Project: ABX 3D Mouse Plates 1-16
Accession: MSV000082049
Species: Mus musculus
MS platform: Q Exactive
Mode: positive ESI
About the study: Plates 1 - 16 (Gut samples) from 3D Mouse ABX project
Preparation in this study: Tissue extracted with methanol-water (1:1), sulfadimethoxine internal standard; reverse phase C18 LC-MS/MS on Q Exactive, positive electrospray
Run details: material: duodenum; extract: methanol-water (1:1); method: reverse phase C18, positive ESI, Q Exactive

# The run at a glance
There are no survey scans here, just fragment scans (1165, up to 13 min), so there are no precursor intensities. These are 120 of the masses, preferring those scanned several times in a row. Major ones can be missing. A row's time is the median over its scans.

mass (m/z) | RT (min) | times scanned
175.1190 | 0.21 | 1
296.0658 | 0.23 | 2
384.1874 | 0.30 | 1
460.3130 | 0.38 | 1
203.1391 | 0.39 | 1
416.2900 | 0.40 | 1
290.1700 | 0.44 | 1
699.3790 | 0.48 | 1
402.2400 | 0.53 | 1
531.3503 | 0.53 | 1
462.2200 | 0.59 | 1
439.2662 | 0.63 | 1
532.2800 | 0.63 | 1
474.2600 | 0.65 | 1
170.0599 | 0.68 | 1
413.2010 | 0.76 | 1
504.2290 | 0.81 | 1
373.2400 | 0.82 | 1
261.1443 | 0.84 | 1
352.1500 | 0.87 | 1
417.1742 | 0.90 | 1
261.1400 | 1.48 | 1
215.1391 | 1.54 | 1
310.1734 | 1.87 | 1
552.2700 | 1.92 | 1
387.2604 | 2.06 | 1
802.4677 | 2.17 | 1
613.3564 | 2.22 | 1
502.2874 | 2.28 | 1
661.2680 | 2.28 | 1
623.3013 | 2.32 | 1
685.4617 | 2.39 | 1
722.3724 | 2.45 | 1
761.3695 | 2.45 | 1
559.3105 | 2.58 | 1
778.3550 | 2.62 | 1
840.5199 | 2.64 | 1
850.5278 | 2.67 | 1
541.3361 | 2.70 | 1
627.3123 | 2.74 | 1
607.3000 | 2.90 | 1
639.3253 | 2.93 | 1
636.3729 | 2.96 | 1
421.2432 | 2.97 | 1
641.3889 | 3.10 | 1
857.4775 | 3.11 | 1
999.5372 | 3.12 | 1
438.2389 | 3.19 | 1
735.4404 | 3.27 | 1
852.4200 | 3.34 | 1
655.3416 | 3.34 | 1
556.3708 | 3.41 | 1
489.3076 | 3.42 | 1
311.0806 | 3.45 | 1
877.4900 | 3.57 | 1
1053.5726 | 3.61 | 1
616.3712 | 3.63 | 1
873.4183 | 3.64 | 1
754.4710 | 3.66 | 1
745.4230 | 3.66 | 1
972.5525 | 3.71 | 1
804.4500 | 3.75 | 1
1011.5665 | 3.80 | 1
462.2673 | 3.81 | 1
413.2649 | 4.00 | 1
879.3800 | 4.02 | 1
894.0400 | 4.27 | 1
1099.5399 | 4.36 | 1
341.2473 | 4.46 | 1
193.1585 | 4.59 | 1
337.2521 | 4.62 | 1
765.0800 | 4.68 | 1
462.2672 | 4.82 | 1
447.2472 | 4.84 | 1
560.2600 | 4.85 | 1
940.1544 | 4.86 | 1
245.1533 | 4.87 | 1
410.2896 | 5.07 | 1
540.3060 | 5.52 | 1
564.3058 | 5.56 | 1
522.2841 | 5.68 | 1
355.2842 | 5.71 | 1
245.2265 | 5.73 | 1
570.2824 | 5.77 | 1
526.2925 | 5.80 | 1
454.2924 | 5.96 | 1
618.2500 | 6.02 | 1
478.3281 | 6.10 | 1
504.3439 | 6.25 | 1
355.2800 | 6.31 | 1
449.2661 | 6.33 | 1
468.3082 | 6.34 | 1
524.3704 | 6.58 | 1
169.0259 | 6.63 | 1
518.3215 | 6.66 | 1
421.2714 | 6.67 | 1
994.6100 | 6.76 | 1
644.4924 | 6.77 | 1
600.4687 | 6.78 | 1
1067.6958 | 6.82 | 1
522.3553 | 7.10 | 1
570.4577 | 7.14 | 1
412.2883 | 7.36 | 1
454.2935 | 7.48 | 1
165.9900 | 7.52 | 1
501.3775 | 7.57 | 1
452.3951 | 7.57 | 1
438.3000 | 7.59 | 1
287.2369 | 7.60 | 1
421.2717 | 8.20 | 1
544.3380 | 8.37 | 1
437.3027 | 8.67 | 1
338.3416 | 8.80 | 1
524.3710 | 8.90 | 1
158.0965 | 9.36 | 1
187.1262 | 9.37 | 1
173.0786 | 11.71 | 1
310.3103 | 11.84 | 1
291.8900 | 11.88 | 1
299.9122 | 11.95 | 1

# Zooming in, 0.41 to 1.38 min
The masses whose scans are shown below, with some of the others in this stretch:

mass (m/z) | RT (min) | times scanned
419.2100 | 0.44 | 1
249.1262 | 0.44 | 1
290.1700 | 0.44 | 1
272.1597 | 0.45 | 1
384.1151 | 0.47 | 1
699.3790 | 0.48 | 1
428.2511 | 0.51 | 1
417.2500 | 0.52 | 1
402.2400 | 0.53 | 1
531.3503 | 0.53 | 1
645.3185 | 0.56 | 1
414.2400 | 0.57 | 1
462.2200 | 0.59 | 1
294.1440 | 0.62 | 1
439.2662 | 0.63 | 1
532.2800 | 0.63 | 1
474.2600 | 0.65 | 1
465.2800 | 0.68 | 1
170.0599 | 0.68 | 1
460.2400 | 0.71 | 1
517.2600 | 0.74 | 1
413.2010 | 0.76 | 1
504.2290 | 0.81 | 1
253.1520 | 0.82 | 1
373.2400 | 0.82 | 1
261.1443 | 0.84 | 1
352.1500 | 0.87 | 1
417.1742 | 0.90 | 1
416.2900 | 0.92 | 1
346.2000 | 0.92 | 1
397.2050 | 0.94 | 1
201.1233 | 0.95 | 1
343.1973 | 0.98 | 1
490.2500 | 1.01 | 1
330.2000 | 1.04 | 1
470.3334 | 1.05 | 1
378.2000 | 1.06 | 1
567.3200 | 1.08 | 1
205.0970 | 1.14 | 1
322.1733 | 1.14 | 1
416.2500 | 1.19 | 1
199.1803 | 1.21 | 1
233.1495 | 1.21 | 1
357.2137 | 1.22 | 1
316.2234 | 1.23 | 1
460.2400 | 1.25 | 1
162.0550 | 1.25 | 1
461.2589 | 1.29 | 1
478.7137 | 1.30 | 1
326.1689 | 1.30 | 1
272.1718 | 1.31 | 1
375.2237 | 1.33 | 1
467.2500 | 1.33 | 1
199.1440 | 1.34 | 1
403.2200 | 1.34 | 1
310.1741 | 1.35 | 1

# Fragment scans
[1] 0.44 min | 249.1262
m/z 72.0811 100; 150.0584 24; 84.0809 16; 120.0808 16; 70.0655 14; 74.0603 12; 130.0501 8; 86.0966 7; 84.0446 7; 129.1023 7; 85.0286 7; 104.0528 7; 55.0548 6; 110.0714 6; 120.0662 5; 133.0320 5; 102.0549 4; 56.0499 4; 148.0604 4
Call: [M+H]+ of C10H20N2O3S; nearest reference NC(C(=O)NC(CCSC)C(=O)O)C(C)C, or a close isomer.
Peak formulas, by exact mass: m/z 55.0548 C4H7+ loss of C6H14N2O3S; m/z 56.0499 C3H6N+ loss of C7H15NO3S; m/z 70.0655 C4H8N+ loss of C6H13NO3S; m/z 72.0811 C4H10N+ loss of C6H11NO3S; m/z 84.0446 C4H6NO+ loss of C6H15NO2S; m/z 84.0809 C5H10N+ loss of C5H11NO3S; m/z 86.0966 C5H12N+ loss of C5H9NO3S; m/z 102.0549 C4H8NO2+ loss of C6H13NOS; m/z 104.0528 C4H10NS+ loss of C6H11NO3; m/z 130.0501 C5H8NO3+ loss of C5H13NS; m/z 133.0320 C5H9O2S+ loss of C5H12N2O; m/z 150.0584 C5H12NO2S+ loss of C5H9NO

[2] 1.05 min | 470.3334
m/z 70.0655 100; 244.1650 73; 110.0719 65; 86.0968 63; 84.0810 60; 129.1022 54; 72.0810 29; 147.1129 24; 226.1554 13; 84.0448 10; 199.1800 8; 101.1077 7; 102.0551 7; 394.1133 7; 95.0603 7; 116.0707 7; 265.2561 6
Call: Ion C23H44N5O5+, likely [M+H]+ of C23H43N5O5; structure open.
Peak formulas, by exact mass: m/z 70.0655 C4H8N+; m/z 72.0810 C4H10N+; m/z 84.0448 C4H6NO+; m/z 84.0810 C5H10N+; m/z 86.0968 C5H12N+; m/z 95.0603 C5H7N2+; m/z 101.1077 C5H13N2+; m/z 102.0551 C4H8NO2+; m/z 110.0719 C5H8N3+; m/z 116.0707 C5H10NO2+; m/z 147.1129 C6H15N2O2+; m/z 199.1800 C11H23N2O+; m/z 226.1554 C11H20N3O2+; m/z 244.1650 C11H22N3O3+

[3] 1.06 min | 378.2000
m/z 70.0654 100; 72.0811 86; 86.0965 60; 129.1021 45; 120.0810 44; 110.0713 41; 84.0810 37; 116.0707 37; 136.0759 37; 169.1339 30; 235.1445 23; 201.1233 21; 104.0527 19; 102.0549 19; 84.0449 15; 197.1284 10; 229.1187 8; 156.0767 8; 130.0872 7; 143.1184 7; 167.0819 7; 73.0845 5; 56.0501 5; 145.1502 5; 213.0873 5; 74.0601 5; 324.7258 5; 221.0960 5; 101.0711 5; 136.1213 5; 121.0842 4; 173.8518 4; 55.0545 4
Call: The ion is C17H29N3NaO5+. This ion alone may not settle the call.
Peak formulas, by exact mass: m/z 55.0545 C4H7+; m/z 56.0501 C3H6N+; m/z 70.0654 C4H8N+; m/z 72.0811 C4H10N+; m/z 74.0601 C3H8NO+; m/z 84.0449 C4H6NO+; m/z 84.0810 C5H10N+; m/z 86.0965 C5H12N+; m/z 101.0711 C4H9N2O+; m/z 102.0549 C4H8NO2+; m/z 110.0713 C5H8N3+; m/z 116.0707 C5H10NO2+; m/z 120.0810 C8H10N+; m/z 130.0872 C6H12NO2+; m/z 136.0759 C8H10NO+; m/z 143.1184 C7H15N2O+; m/z 156.0767 C6H10N3O2+; m/z 167.0819 C8H11N2O2+; m/z 169.1339 C9H17N2O+; m/z 197.1284 C10H17N2O2+ loss of C7H12NNaO3; m/z 201.1233 C9H17N2O3+ loss of C8H12NNaO2; m/z 213.0873 C9H13N2O4+ loss of C8H16NNaO; m/z 221.0960 C16H13O+; m/z 229.1187 C10H17N2O4+ loss of C7H12NNaO; m/z 235.1445 C13H19N2O2+ loss of C4H10NNaO3

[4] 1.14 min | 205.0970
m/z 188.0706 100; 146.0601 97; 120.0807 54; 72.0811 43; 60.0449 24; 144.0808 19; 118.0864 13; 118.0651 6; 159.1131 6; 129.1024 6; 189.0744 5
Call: Level 3: C11H12N2O2 | [M+H]+ | Tryptophan or isomer | NC(Cc1c[nH]c2ccccc12)C(=O)O Could also be O=C(O)CNCc1c[nH]c2ccccc12.
Peak formulas, by exact mass: m/z 118.0651 C8H8N+ loss of C3H5NO2; m/z 144.0808 C10H10N+ loss of CH3NO2; m/z 146.0601 C9H8NO+ loss of C2H5NO; m/z 188.0706 C11H10NO2+ loss of NH3

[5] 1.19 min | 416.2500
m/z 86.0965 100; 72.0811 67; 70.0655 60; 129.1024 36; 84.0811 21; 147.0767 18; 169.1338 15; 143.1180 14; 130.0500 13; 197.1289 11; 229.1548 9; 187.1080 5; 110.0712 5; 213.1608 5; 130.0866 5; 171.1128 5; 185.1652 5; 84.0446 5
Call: Ion C18H34N5O6+, likely [M+H]+ of C18H33N5O6; structure open.
Peak formulas, by exact mass: m/z 70.0655 C4H8N+; m/z 72.0811 C4H10N+; m/z 84.0446 C4H6NO+; m/z 84.0811 C5H10N+; m/z 86.0965 C5H12N+; m/z 110.0712 C5H8N3+; m/z 130.0500 C5H8NO3+; m/z 130.0866 C6H12NO2+; m/z 143.1180 C7H15N2O+; m/z 147.0767 C5H11N2O3+; m/z 169.1338 C9H17N2O+; m/z 171.1128 C8H15N2O2+; m/z 185.1652 C10H21N2O+; m/z 187.1080 C8H15N2O3+; m/z 197.1289 C10H17N2O2+; m/z 213.1608 C11H21N2O2+; m/z 229.1548 C11H21N2O3+ loss of C7H13N3O3

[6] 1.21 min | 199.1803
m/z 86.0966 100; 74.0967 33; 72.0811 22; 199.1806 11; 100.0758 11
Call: The ion is C11H23N2O+.
Peak formulas, by exact mass: m/z 72.0811 C4H10N+ loss of C7H13NO; m/z 74.0967 C4H12N+ loss of C7H11NO; m/z 86.0966 C5H12N+ loss of C6H11NO; m/z 100.0758 C5H10NO+ loss of C6H13N; m/z 199.1806 C11H23N2O+ precursor

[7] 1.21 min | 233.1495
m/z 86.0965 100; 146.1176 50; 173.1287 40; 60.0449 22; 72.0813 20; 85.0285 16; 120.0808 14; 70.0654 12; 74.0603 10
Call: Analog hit: Ser-Ile | CCC(C)C(NC(=O)C(N)CO)C(=O)O | [M+H]+ | delta +14.0157 | +CH2. Ion C10H21N2O4+, neutral C10H20N2O4. Probably one more CH2 (methylated form or homolog); the site is not known. The link is tentative.
Peak formulas, by exact mass: m/z 60.0449 C2H6NO+ loss of C8H15NO3; m/z 70.0654 C4H8N+ loss of C6H13NO4; m/z 72.0813 C4H10N+ loss of C6H11NO4; m/z 74.0603 C3H8NO+ loss of C7H13NO3; m/z 86.0965 C5H12N+ loss of C5H9NO4; m/z 146.1176 C7H16NO2+ loss of C3H5NO2; m/z 173.1287 C8H17N2O2+ loss of C2H4O2

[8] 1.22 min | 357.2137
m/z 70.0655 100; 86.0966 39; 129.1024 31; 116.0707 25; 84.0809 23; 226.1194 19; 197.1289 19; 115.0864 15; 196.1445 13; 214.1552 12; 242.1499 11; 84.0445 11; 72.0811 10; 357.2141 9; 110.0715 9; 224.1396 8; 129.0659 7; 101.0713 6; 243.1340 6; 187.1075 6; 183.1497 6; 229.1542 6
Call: Ion C16H29N4O5+, likely [M+H]+ of C16H28N4O5; structure open.
Peak formulas, by exact mass: m/z 70.0655 C4H8N+; m/z 72.0811 C4H10N+; m/z 84.0445 C4H6NO+; m/z 84.0809 C5H10N+; m/z 86.0966 C5H12N+; m/z 101.0713 C4H9N2O+; m/z 110.0715 C5H8N3+; m/z 115.0864 C5H11N2O+; m/z 116.0707 C5H10NO2+; m/z 129.0659 C5H9N2O2+; m/z 183.1497 C10H19N2O+ loss of C6H10N2O4; m/z 187.1075 C8H15N2O3+ loss of C8H14N2O2; m/z 196.1445 C10H18N3O+ loss of C6H11NO4; m/z 197.1289 C10H17N2O2+ loss of C6H12N2O3; m/z 214.1552 C10H20N3O2+ loss of C6H9NO3; m/z 224.1396 C11H18N3O2+ loss of C5H11NO3; m/z 226.1194 C10H16N3O3+ loss of C6H13NO2; m/z 229.1542 C11H21N2O3+ loss of C5H8N2O2; m/z 242.1499 C11H20N3O3+ loss of C5H9NO2; m/z 243.1340 C11H19N2O4+ loss of C5H10N2O; m/z 357.2141 C16H29N4O5+ precursor

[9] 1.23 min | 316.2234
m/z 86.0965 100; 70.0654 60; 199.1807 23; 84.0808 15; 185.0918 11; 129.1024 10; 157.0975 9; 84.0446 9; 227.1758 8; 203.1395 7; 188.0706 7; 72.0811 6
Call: Ion C15H30N3O4+, likely [M+H]+ of C15H29N3O4; structure open.
Peak formulas, by exact mass: m/z 70.0654 C4H8N+; m/z 72.0811 C4H10N+; m/z 84.0446 C4H6NO+; m/z 84.0808 C5H10N+; m/z 86.0965 C5H12N+; m/z 157.0975 C7H13N2O2+ loss of C8H17NO2; m/z 185.0918 C8H13N2O3+ loss of C7H17NO; m/z 199.1807 C11H23N2O+ loss of C4H7NO3; m/z 203.1395 C9H19N2O3+ loss of C6H11NO; m/z 227.1758 C12H23N2O2+ loss of C3H7NO2

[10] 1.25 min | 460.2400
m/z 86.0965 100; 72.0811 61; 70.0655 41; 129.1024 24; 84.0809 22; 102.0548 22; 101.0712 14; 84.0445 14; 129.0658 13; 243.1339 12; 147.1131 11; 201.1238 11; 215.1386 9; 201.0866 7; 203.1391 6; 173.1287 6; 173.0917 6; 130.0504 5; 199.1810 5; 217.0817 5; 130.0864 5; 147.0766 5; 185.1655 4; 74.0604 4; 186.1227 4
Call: Ion C19H34N5O8+, likely [M+H]+ of C19H33N5O8; structure open.
Peak formulas, by exact mass: m/z 70.0655 C4H8N+; m/z 72.0811 C4H10N+; m/z 74.0604 C3H8NO+; m/z 84.0445 C4H6NO+; m/z 84.0809 C5H10N+; m/z 86.0965 C5H12N+; m/z 101.0712 C4H9N2O+; m/z 102.0548 C4H8NO2+; m/z 129.0658 C5H9N2O2+; m/z 130.0504 C5H8NO3+; m/z 130.0864 C6H12NO2+; m/z 147.0766 C5H11N2O3+; m/z 147.1131 C6H15N2O2+; m/z 173.0917 C7H13N2O3+; m/z 173.1287 C8H17N2O2+; m/z 185.1655 C10H21N2O+; m/z 199.1810 C11H23N2O+; m/z 201.0866 C8H13N2O4+; m/z 201.1238 C9H17N2O3+; m/z 203.1391 C9H19N2O3+; m/z 215.1386 C10H19N2O3+; m/z 217.0817 C8H13N2O5+; m/z 243.1339 C11H19N2O4+

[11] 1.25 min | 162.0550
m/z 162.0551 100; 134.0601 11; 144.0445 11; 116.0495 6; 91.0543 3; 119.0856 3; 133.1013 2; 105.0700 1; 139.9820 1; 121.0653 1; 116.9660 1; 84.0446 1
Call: Ion C9H8NO2+, likely [M+H]+ of C9H7NO2; structure open.
Candidates for C9H7NO2 [M+H]+, with the chance of each: 3-hydroxy-1H-quinolin-2-one, O=c1[nH]c2ccccc2cc1O 0.12; 2,8-Quinolinediol, O=c1ccc2cccc(O)c2[nH]1 0.07; quinoline-2,6-diol, Oc1ccc2nc(O)ccc2c1 0.06; 2,4-Quinolinediol, Oc1cc(O)c2ccccc2n1 0.05; none of these 0.70
Peak formulas, by exact mass: m/z 91.0543 C7H7+ loss of C2HNO2; m/z 116.0495 C8H6N+ loss of CH2O2; m/z 134.0601 C8H8NO+ loss of CO; m/z 144.0445 C9H6NO+ loss of H2O; m/z 162.0551 C9H8NO2+ precursor

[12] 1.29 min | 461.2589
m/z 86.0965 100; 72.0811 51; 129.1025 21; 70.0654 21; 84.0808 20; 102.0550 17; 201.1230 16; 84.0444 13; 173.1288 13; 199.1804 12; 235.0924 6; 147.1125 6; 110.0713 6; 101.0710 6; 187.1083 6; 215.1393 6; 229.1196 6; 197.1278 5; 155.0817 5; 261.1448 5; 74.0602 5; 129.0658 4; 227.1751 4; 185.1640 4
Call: Ion C20H37N4O8+, likely [M+H]+ of C20H36N4O8; structure open. Likely class: Polypeptides.
Peak formulas, by exact mass: m/z 70.0654 C4H8N+; m/z 72.0811 C4H10N+; m/z 74.0602 C3H8NO+; m/z 84.0444 C4H6NO+; m/z 84.0808 C5H10N+; m/z 86.0965 C5H12N+; m/z 101.0710 C4H9N2O+; m/z 102.0550 C4H8NO2+; m/z 110.0713 C5H8N3+; m/z 129.0658 C5H9N2O2+; m/z 147.1125 C6H15N2O2+; m/z 155.0817 C7H11N2O2+; m/z 173.1288 C8H17N2O2+; m/z 185.1640 C10H21N2O+; m/z 187.1083 C8H15N2O3+; m/z 197.1278 C10H17N2O2+; m/z 199.1804 C11H23N2O+; m/z 201.1230 C9H17N2O3+; m/z 215.1393 C10H19N2O3+; m/z 227.1751 C12H23N2O2+; m/z 235.0924 C8H15N2O6+; m/z 261.1448 C11H21N2O5+

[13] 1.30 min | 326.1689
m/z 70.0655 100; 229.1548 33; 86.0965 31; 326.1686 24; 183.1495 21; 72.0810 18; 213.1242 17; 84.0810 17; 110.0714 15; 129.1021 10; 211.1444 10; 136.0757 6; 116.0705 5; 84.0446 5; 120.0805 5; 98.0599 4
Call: The ion is C13H25N3NaO5+. This ion alone may not settle the call.
Peak formulas, by exact mass: m/z 70.0655 C4H8N+; m/z 72.0810 C4H10N+; m/z 84.0446 C4H6NO+; m/z 84.0810 C5H10N+; m/z 86.0965 C5H12N+; m/z 98.0599 C5H8NO+; m/z 110.0714 C5H8N3+; m/z 116.0705 C5H10NO2+; m/z 120.0805 C8H10N+; m/z 136.0757 C8H10NO+; m/z 183.1495 C10H19N2O+ loss of C3H6NNaO4; m/z 211.1444 C11H19N2O2+ loss of C2H6NNaO3; m/z 213.1242 C10H17N2O3+ loss of C3H8NNaO2; m/z 229.1548 C11H21N2O3+ loss of C2H4NNaO2; m/z 326.1686 C13H25N3NaO5+ precursor

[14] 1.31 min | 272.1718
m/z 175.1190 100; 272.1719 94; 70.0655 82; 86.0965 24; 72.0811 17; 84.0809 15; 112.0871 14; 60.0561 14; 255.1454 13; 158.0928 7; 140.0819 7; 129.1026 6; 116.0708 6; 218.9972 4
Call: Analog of 2-(2-amino-5-carbamimidamidopentanamido)-3-methylpentanoic acid (CCC(C)C(NC(=O)C(N)CCCN=C(N)N)C(=O)O); mass difference -16.0313, -CH4. So [M+H]+ of C11H21N5O3. The scaffold is a hypothesis.
Peak formulas, by exact mass: m/z 70.0655 C4H8N+; m/z 72.0811 C4H10N+; m/z 84.0809 C5H10N+ loss of C6H12N4O3; m/z 86.0965 C5H12N+ loss of C6H10N4O3; m/z 112.0871 C5H10N3+ loss of C6H12N2O3; m/z 116.0708 C5H10NO2+ loss of C6H12N4O; m/z 140.0819 C6H10N3O+ loss of C5H12N2O2; m/z 158.0928 C6H12N3O2+ loss of C5H10N2O; m/z 175.1190 C6H15N4O2+ loss of C5H7NO; m/z 255.1454 C11H19N4O3+ loss of NH3; m/z 272.1719 C11H22N5O3+ precursor

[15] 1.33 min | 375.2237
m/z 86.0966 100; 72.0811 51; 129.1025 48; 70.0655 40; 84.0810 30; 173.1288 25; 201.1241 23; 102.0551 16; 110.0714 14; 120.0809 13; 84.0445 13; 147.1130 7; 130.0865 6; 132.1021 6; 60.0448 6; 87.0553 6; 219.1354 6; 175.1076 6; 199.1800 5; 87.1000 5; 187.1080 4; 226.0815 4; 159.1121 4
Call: Ion C16H31N4O6+, likely [M+H]+ of C16H30N4O6; structure open. Likely class: Polypeptides.
Peak formulas, by exact mass: m/z 60.0448 C2H6NO+; m/z 70.0655 C4H8N+; m/z 72.0811 C4H10N+; m/z 84.0445 C4H6NO+; m/z 84.0810 C5H10N+; m/z 86.0966 C5H12N+; m/z 87.0553 C3H7N2O+; m/z 102.0551 C4H8NO2+; m/z 110.0714 C5H8N3+; m/z 120.0809 C8H10N+; m/z 130.0865 C6H12NO2+; m/z 132.1021 C6H14NO2+; m/z 147.1130 C6H15N2O2+; m/z 159.1121 C7H15N2O2+; m/z 173.1288 C8H17N2O2+; m/z 175.1076 C7H15N2O3+; m/z 187.1080 C8H15N2O3+ loss of C8H16N2O3; m/z 199.1800 C11H23N2O+ loss of C5H8N2O5; m/z 201.1241 C9H17N2O3+ loss of C7H14N2O3

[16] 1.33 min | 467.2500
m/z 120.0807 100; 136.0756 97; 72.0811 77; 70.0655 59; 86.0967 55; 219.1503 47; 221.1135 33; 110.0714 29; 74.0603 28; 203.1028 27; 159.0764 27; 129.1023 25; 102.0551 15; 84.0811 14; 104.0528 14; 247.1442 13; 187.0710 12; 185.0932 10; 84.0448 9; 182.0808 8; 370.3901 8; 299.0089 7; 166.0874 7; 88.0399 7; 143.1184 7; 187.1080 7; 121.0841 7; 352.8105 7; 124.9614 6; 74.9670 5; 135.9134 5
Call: Ion C22H35N4O7+, likely [M+H]+ of C22H34N4O7; structure open. Likely class: Polypeptides.
Candidates for C22H34N4O7 [M+H]+, with the chance of each: CC(C)C(NC(=O)C(N)Cc1ccccc1)C(=O)NC(C(=O)NC(C(=O)O)C(C)O)C(C)O (in silico) 0.11; CC(C)C(N)C(=O)NC(Cc1ccccc1)C(=O)NC(C(=O)NC(C(=O)O)C(C)O)C(C)O (in silico) 0.06; none of these 0.83
Peak formulas, by exact mass: m/z 70.0655 C4H8N+; m/z 72.0811 C4H10N+; m/z 74.0603 C3H8NO+; m/z 84.0448 C4H6NO+; m/z 84.0811 C5H10N+; m/z 86.0967 C5H12N+; m/z 88.0399 C3H6NO2+; m/z 102.0551 C4H8NO2+; m/z 110.0714 C5H8N3+; m/z 120.0807 C8H10N+; m/z 136.0756 C8H10NO+; m/z 143.1184 C7H15N2O+; m/z 159.0764 C6H11N2O3+; m/z 182.0808 C9H12NO3+; m/z 185.0932 C8H13N2O3+; m/z 187.0710 C7H11N2O4+; m/z 187.1080 C8H15N2O3+; m/z 203.1028 C8H15N2O4+; m/z 219.1503 C13H19N2O+; m/z 221.1135 C8H17N2O5+; m/z 247.1442 C14H19N2O2+

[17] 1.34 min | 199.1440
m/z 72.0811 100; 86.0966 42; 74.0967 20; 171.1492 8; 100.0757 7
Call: The ion is C10H19N2O2+.
Peak formulas, by exact mass: m/z 72.0811 C4H10N+ loss of C6H9NO2; m/z 74.0967 C4H12N+ loss of C6H7NO2; m/z 86.0966 C5H12N+ loss of C5H7NO2; m/z 100.0757 C5H10NO+ loss of C5H9NO; m/z 171.1492 C9H19N2O+ loss of CO

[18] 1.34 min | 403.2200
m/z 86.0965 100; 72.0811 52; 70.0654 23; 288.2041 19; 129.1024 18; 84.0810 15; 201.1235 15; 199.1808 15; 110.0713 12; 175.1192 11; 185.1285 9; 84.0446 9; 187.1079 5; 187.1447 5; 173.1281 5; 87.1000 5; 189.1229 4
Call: Ion C17H31N4O7+, likely [M+H]+ of C17H30N4O7; structure open.
Peak formulas, by exact mass: m/z 70.0654 C4H8N+; m/z 72.0811 C4H10N+; m/z 84.0446 C4H6NO+; m/z 84.0810 C5H10N+; m/z 86.0965 C5H12N+; m/z 110.0713 C5H8N3+; m/z 173.1281 C8H17N2O2+; m/z 175.1192 C6H15N4O2+; m/z 185.1285 C9H17N2O2+; m/z 187.1079 C8H15N2O3+; m/z 187.1447 C9H19N2O2+; m/z 189.1229 C8H17N2O3+; m/z 199.1808 C11H23N2O+; m/z 201.1235 C9H17N2O3+

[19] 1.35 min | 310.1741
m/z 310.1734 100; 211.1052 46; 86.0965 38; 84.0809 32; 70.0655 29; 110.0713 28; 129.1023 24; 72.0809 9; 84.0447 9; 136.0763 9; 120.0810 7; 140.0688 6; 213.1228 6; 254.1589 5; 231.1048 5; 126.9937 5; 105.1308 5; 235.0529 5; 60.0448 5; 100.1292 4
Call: Ion C13H25N3NaO4+, likely [M+Na]+ of C13H25N3O4; structure open.
Candidates for C13H25N3O4 [M+Na]+, with the chance of each: Gly-Ile-Val, CCC(C)C(NC(=O)CN)C(=O)NC(C(=O)O)C(C)C 0.13; Gly-Leu-Val, CC(C)CC(NC(=O)CN)C(=O)NC(C(=O)O)C(C)C 0.04; Ile-Gly-Val, CCC(C)C(N)C(=O)NCC(=O)NC(C(=O)O)C(C)C 0.03; none of these 0.80
Peak formulas, by exact mass: m/z 60.0448 C2H6NO+; m/z 70.0655 C4H8N+; m/z 72.0809 C4H10N+; m/z 84.0447 C4H6NO+; m/z 84.0809 C5H10N+; m/z 86.0965 C5H12N+; m/z 110.0713 C5H8N3+; m/z 120.0810 C8H10N+; m/z 136.0763 C8H10NO+; m/z 140.0688 C5H11NNaO2+ loss of C8H14N2O2; m/z 211.1052 C8H16N2NaO3+ loss of C5H9NO; m/z 213.1228 C10H17N2O3+ loss of C3H8NNaO; m/z 310.1734 C13H25N3NaO4+ precursor

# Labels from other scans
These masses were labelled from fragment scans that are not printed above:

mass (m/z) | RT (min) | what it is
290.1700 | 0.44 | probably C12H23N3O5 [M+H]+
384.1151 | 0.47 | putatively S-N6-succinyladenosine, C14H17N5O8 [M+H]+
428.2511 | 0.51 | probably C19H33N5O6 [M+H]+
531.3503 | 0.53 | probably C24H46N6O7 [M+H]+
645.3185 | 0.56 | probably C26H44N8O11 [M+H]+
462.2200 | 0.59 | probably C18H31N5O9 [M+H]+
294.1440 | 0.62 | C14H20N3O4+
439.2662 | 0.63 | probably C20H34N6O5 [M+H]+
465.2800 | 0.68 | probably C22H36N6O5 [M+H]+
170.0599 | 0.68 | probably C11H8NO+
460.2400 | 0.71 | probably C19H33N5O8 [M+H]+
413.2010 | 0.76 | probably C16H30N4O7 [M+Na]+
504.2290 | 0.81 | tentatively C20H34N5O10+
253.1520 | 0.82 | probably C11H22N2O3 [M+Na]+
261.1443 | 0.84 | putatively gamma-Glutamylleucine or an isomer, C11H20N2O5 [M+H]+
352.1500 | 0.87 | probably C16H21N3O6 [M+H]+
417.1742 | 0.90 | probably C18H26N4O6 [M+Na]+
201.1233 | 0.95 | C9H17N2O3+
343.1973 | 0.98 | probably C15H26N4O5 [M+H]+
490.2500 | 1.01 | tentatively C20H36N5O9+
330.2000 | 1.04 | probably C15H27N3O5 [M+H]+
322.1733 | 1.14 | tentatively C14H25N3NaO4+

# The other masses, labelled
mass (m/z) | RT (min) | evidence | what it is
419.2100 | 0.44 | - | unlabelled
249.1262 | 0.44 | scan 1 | tentatively CSCCC(NC(=O)C(N)C(C)C)C(=O)O or an isomer, C10H20N2O3S [M+H]+
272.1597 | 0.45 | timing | probably [M+H-H2O]+ of the molecule that gives 290.1700 (C12H23N3O5)
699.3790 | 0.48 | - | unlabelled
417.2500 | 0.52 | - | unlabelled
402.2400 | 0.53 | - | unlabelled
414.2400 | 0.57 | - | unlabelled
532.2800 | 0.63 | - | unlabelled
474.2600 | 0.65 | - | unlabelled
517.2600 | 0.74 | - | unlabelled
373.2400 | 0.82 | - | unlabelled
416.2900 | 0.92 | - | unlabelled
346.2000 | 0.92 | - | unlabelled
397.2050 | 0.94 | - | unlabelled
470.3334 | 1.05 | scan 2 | probably C23H43N5O5 [M+H]+
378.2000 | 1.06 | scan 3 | probably C17H29N3NaO5+
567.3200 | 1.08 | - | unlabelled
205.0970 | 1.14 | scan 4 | tentatively Tryptophan or an isomer, C11H12N2O2 [M+H]+
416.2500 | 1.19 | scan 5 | probably C18H33N5O6 [M+H]+
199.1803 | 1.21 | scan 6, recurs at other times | C11H23N2O+ (perhaps background, or a peak's tail)
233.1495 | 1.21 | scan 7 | probably C10H20N2O4 [M+H]+
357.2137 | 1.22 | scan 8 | probably C16H28N4O5 [M+H]+
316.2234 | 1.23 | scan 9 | probably C15H29N3O4 [M+H]+
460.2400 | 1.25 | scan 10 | probably C19H33N5O8 [M+H]+
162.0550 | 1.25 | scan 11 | probably C9H7NO2 [M+H]+
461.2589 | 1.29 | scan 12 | probably C20H36N4O8 [M+H]+
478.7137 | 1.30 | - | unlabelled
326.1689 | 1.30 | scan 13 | probably C13H25N3NaO5+
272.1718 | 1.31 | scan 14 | probably C11H21N5O3 [M+H]+
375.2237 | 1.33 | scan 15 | probably C16H30N4O6 [M+H]+
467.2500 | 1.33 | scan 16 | probably C22H34N4O7 [M+H]+
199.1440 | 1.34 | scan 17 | C10H19N2O2+
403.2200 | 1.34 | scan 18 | probably C17H30N4O7 [M+H]+
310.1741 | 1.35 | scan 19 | probably C13H25N3O4 [M+Na]+

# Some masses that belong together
- At 0.44 min, 2 masses probably come from one molecule, C12H23N3O5: 290.1700 [M+H]+ and 272.1597 [M+H-H2O]+.